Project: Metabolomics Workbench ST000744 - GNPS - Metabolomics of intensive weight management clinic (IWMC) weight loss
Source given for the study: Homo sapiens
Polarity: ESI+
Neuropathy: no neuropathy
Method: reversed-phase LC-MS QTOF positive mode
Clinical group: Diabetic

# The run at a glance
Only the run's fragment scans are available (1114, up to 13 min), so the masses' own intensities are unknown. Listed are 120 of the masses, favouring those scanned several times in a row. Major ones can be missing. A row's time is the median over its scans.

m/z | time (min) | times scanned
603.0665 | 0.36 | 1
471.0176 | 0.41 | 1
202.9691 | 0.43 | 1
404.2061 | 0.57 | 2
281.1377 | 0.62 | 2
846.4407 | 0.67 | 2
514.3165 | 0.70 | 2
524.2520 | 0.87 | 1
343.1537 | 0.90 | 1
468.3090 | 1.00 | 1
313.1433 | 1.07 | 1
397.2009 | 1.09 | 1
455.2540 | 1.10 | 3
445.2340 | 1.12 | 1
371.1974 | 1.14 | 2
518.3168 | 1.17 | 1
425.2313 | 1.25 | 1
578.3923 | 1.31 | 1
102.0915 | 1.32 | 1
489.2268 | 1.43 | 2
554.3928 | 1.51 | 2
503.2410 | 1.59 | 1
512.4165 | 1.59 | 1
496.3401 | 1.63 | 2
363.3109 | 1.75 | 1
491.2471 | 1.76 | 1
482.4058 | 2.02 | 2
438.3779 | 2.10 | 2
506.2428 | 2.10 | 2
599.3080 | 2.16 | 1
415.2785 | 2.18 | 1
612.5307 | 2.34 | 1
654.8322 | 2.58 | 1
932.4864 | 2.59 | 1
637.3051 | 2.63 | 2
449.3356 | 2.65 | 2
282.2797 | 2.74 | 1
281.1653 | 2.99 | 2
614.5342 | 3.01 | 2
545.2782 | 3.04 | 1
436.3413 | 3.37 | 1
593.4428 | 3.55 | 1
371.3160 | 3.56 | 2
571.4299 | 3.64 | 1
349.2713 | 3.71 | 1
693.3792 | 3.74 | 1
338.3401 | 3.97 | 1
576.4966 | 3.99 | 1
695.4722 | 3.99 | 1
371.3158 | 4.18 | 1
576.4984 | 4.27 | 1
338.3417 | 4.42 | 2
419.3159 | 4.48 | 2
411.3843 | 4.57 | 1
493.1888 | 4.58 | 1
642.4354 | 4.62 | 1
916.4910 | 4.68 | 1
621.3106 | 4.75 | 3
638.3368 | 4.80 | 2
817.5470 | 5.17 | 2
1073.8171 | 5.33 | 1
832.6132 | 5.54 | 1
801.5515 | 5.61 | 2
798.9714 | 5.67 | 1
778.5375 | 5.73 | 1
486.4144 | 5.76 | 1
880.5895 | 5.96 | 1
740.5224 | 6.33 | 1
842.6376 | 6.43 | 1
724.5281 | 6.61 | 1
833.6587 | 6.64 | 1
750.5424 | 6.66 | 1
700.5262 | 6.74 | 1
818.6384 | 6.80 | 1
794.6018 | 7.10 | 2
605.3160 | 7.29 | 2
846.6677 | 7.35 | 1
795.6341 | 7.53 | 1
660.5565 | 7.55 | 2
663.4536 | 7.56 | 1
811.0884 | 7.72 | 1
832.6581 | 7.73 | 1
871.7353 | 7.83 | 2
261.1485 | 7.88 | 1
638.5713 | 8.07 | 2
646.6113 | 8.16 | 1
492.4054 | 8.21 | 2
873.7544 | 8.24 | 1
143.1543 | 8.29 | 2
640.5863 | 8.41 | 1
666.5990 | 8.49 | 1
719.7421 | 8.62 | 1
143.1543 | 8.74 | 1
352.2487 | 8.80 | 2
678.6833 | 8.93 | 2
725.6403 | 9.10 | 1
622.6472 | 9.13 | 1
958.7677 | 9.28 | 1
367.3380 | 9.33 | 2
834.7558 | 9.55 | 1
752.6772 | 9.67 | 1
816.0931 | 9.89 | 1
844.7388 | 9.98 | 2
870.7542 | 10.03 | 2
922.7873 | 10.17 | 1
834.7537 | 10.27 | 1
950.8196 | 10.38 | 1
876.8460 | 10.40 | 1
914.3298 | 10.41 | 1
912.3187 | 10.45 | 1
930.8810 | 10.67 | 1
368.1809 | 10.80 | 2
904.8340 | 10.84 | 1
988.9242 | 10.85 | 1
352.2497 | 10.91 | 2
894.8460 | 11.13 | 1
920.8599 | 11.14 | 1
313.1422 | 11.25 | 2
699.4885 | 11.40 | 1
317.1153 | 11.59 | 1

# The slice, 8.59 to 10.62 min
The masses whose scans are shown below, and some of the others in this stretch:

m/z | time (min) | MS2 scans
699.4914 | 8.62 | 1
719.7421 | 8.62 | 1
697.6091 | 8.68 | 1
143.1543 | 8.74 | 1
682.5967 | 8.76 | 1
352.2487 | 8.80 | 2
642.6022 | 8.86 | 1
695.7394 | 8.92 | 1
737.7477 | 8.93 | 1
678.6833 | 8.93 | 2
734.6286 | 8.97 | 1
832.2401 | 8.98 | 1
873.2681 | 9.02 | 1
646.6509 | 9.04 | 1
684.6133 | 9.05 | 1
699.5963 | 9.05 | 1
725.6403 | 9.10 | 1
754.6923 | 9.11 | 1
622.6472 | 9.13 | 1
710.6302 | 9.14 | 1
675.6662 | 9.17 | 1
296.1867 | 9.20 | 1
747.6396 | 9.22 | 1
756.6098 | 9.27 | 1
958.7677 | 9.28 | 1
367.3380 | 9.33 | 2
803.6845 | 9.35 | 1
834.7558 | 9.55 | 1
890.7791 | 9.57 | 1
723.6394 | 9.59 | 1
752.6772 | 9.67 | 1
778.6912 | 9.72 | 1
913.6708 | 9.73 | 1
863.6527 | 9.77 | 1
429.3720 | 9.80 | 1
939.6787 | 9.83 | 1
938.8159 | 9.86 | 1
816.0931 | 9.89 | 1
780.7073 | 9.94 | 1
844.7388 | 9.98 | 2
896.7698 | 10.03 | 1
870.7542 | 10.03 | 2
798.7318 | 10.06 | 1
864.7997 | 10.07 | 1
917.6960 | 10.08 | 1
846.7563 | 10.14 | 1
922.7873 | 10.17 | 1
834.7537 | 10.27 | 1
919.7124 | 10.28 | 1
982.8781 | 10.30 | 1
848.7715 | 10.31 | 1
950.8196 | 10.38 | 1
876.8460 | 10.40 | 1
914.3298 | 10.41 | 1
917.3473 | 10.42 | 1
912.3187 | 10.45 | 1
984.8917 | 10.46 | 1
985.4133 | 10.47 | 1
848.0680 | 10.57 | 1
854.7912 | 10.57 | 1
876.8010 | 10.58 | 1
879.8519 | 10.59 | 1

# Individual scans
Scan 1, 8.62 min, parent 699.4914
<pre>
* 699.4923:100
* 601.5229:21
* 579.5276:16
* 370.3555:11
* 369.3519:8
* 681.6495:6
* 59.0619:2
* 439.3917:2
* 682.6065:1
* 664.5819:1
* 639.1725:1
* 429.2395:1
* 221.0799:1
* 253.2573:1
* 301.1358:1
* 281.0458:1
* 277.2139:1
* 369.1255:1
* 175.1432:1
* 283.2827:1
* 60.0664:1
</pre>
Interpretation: Composition C37H73NaO8P+; not identified further. A better scan would help confirm this.

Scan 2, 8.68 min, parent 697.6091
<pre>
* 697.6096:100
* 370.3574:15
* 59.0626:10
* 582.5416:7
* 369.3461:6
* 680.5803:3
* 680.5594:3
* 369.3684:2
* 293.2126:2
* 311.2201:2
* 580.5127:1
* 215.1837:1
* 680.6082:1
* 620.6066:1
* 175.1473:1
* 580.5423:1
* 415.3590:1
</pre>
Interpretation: Composition C41H81N2O6+; not identified further. Another ion of the same compound would help confirm this.

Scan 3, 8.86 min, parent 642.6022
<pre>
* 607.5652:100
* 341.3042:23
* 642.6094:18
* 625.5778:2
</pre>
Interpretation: Ion formula probably C39H80NO5+.
Peak assignments:
  341.3042 C21H41O3+
  607.5652 C39H75O4+ (loss of H2O + NH3)
  642.6094 C39H80NO5+ (precursor)

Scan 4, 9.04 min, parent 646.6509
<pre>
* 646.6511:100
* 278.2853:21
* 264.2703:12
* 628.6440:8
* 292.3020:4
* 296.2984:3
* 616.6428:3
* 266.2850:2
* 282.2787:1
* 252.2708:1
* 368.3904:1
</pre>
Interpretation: Composition C43H84NO2+; not identified further. A better scan would help confirm this.

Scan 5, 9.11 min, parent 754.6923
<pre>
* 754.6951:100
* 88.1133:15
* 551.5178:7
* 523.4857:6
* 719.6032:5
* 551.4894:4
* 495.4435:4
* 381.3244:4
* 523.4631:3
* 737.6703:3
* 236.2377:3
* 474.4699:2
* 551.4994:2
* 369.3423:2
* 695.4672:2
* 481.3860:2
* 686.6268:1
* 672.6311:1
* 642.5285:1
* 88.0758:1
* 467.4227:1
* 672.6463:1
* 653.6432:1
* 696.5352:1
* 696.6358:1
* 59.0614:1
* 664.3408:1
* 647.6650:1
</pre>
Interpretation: Ion formula probably C46H92NO6+.

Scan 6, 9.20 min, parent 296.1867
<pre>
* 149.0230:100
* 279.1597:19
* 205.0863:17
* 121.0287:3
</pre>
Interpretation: [M+NH4]+ of C16H22O4; probably Dibutyl phthalate, CCCCOC(=O)c1ccccc1C(=O)OCCCC or a near isomer.
Peak assignments:
  149.0230 C8H5O3+
  279.1597 C16H23O4+ (loss of NH3)
Structure candidates for C16H22O4 [M+NH4]+, most likely first:
  Dibutyl phthalate, CCCCOC(=O)c1ccccc1C(=O)OCCCC 45%
  Diisobutyl phthalate, CC(C)COC(=O)c1ccccc1C(=O)OCC(C)C 3%
  other 52%

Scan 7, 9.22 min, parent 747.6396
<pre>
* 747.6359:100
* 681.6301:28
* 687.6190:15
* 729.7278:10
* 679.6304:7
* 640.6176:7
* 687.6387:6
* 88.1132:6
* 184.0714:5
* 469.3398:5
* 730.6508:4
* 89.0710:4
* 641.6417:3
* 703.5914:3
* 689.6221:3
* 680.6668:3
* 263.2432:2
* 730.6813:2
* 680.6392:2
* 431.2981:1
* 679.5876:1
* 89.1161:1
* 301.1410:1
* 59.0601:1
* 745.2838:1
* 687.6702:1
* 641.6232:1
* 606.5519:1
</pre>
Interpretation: Ion formula probably C49H83N2O3+. Another ion of the same compound would help confirm this.
Peak assignments:
  89.0710 C3H9N2O+
  640.6176 C44H80O2+•
  681.6301 C45H81N2O2+ (loss of C4H2O)
  687.6190 C47H79N2O+ (loss of C2H4O2)
  747.6359 C49H83N2O3+ (precursor)

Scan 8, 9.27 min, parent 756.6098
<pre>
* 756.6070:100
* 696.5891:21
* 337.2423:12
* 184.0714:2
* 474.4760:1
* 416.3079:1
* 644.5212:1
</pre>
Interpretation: Ion formula probably C45H83NNaO6+. Another ion of the same compound would help confirm this.
Peak assignments:
  696.5891 C43H79NNaO4+ (loss of C2H4O2)
  756.6070 C45H83NNaO6+ (precursor)

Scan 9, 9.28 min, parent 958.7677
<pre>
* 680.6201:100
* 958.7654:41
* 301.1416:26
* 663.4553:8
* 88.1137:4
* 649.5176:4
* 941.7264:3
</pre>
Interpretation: Ion formula probably C56H105NNaO9+. Another ion of the same compound would help confirm this.
Peak assignments:
  301.1416 C16H22NaO4+
  680.6201 C42H82NO5+
  958.7654 C56H105NNaO9+ (precursor)

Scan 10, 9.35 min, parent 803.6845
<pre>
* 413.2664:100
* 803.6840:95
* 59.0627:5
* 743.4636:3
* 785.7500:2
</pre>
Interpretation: Ion formula probably C49H91N2O6+. Another ion of the same compound would help confirm this.
Peak assignments:
  413.2664 C21H37N2O6+
  803.6840 C49H91N2O6+ (precursor)

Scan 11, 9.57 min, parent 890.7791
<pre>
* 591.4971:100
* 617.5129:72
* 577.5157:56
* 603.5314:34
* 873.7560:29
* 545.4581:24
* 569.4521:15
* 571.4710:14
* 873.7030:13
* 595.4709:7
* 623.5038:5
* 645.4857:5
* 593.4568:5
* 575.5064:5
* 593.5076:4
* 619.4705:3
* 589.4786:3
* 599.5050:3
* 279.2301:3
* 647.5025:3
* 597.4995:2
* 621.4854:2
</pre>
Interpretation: Ion formula probably C55H104NO7+.
Peak assignments:
  545.4581 C35H61O4+
  591.4971 C37H67O5+
  617.5129 C39H69O5+
  873.7560 C55H101O7+ (loss of NH3)

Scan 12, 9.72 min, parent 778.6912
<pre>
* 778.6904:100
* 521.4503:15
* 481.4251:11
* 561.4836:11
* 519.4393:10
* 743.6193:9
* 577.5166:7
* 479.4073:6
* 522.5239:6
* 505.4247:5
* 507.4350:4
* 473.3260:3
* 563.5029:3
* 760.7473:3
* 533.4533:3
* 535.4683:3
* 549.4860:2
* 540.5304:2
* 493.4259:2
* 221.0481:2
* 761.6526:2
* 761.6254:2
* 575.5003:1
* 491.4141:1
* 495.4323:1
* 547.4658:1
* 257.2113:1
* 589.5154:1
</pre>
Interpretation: Composition C48H92NO6+; not identified further.

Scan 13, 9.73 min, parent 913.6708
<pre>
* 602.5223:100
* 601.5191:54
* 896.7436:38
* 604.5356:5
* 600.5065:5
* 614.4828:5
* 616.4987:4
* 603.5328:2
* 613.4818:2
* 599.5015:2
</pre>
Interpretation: Ion formula probably C57H94KO6+. Another ion of the same compound would help confirm this.

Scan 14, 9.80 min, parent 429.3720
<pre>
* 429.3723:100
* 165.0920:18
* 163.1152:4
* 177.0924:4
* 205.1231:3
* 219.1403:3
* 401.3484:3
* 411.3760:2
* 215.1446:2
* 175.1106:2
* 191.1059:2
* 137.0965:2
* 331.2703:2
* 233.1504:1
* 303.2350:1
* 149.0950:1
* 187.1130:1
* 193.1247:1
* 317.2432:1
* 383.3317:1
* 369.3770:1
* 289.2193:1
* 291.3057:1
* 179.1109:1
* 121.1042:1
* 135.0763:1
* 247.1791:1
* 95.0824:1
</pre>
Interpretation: Composition C29H49O2+; not identified further. A better scan would help confirm this.

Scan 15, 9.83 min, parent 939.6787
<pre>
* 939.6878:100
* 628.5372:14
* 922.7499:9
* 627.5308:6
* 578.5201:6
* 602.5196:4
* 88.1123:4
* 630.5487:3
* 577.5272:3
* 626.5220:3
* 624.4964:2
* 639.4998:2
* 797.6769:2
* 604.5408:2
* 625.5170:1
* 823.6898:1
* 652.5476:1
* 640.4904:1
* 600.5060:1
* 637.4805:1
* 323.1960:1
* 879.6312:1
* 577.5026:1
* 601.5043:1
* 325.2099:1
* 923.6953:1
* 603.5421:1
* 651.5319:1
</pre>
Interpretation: Ion formula probably C59H96KO6+.
Peak assignments:
  578.5201 C39H71K+•
  602.5196 C41H71K+•
  604.5408 C39H72O4+•
  628.5372 C43H73K+•
  630.5487 C43H75K+•
  639.4998 C41H67O5+
  939.6878 C59H96KO6+ (precursor)

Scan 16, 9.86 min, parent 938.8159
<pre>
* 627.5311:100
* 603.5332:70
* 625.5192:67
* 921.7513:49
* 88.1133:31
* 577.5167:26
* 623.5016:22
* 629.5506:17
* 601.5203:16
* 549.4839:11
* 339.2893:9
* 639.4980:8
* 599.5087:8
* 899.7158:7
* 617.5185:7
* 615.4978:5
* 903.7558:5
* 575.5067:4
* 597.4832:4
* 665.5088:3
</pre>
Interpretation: Composition C60H108NO6+; not identified further.
Peak assignments:
  339.2893 C21H39O3+
  577.5167 C37H69O4+
  601.5203 C39H69O4+
  603.5332 C39H71O4+
  615.4978 C39H67O5+
  623.5016 C41H67O4+
  625.5192 C41H69O4+
  629.5506 C41H73O4+
  639.4980 C41H67O5+

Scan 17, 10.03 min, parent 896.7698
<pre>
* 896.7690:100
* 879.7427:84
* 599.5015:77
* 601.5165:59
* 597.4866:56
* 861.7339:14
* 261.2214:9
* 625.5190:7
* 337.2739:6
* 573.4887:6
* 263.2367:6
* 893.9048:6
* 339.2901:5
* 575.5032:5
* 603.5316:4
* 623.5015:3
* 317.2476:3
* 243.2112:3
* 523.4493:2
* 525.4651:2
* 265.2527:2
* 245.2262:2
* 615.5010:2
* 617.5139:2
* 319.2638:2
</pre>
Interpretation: Lipid: TG 54:6 (C57H98O6, [M+NH4]+). Sum composition; the individual chains are not resolved.
Peak assignments:
  261.2214 C18H29O+
  263.2367 C18H31O+
  337.2739 C21H37O3+
  339.2901 C21H39O3+
  573.4887 C37H65O4+
  575.5032 C37H67O4+
  597.4866 C39H65O4+
  599.5015 C39H67O4+
  601.5165 C39H69O4+
  603.5316 C39H71O4+
  623.5015 C41H67O4+
  625.5190 C41H69O4+
  861.7339 C57H97O5+ (loss of H2O + NH3)
  879.7427 C57H99O6+ (loss of NH3)
  896.7690 C57H102NO6+ (precursor)

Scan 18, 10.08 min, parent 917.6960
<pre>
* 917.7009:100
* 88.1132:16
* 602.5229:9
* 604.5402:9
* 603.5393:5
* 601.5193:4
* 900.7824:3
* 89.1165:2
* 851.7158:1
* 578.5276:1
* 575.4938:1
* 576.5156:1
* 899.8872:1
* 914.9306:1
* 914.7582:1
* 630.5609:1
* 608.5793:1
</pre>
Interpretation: Comes out with scan 17, and together they fit one molecule, C57H98O6, as [M+NH4]+ there and [M+K]+ here. That would make the ion C57H98KO6+.

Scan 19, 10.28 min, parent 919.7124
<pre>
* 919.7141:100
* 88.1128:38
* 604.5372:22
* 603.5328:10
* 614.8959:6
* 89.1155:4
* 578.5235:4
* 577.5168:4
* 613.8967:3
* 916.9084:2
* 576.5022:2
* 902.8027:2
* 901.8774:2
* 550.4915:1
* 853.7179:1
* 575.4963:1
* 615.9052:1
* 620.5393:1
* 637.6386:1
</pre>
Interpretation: Composition C57H100KO6+; not identified further. Another ion of the same compound would help confirm this.

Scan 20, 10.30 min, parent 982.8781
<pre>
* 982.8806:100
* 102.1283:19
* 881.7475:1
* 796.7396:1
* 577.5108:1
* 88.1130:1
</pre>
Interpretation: Ion formula probably C63H116NO6+. A better scan would help confirm this.

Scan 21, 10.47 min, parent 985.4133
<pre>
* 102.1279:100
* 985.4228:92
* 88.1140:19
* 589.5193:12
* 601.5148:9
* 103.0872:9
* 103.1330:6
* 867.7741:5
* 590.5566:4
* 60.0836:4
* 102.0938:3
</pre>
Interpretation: Small ions: 103.0872 C4H11N2O+, 102.1279 C6H16N+.

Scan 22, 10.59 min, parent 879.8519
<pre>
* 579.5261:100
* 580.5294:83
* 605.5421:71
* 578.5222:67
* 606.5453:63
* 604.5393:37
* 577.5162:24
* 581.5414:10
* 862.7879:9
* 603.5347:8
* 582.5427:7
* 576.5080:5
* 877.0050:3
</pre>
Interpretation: Ion formula probably C56H112NO5+. The selected precursor is its M+1 isotope peak.

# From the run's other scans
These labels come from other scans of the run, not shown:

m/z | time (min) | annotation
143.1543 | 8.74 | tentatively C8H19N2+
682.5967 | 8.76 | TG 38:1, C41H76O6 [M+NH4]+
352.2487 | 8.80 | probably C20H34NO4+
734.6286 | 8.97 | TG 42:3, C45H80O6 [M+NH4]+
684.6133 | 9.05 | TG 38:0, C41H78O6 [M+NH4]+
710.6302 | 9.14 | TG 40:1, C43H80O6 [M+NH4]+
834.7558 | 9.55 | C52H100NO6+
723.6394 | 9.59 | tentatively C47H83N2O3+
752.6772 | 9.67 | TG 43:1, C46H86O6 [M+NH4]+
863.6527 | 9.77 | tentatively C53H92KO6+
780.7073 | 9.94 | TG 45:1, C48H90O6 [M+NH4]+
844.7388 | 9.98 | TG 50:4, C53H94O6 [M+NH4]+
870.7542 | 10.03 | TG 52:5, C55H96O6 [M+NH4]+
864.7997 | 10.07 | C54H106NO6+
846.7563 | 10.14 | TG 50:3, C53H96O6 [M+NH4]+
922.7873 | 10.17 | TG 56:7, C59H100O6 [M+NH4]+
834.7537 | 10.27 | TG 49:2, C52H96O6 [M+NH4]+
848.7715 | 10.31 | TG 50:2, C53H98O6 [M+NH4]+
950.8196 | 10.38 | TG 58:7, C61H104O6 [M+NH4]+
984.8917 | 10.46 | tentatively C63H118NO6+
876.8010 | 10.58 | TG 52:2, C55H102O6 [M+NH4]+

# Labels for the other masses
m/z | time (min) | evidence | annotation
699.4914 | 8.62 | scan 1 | probably C37H73NaO8P+
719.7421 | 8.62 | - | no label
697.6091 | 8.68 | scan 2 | probably C41H81N2O6+
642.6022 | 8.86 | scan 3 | tentatively C39H80NO5+
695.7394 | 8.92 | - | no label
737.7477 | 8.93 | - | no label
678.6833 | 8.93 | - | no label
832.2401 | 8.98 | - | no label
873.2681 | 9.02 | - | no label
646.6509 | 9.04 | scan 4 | probably C43H84NO2+
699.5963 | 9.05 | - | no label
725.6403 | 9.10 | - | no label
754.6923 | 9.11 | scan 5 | tentatively C46H92NO6+
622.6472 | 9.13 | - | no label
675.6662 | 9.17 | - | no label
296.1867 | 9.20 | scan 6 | likely Dibutyl phthalate or an isomer, C16H22O4 [M+NH4]+, usually a lab contaminant
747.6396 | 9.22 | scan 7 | tentatively C49H83N2O3+
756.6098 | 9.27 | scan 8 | tentatively C45H83NNaO6+
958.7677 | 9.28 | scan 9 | tentatively C56H105NNaO9+
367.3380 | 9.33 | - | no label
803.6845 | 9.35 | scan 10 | tentatively C49H91N2O6+
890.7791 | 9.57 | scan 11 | tentatively C55H104NO7+
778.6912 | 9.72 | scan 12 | probably C48H92NO6+
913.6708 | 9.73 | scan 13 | tentatively C57H94KO6+
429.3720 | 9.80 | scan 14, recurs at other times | probably C29H49O2+ (perhaps background, or a peak's tail)
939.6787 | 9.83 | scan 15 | tentatively C59H96KO6+
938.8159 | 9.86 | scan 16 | C60H108NO6+
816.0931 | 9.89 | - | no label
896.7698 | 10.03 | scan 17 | TG 54:6, C57H98O6 [M+NH4]+
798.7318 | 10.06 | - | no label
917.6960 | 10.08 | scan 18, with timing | probably [M+K]+ of the molecule that gives 896.7698 (TG 54:6)
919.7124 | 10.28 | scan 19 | probably C57H100KO6+
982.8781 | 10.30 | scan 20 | tentatively C63H116NO6+
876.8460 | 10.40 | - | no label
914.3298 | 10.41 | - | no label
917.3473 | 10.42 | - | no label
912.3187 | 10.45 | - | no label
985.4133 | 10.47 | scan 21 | no label
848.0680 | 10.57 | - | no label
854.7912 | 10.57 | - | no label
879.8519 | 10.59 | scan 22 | perhaps an isotope peak of C56H112NO5+

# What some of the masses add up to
- At 10.03 min, 2 masses probably come from one molecule, TG 54:6 (C57H98O6): 896.7698 [M+NH4]+ and 917.6960 [M+K]+.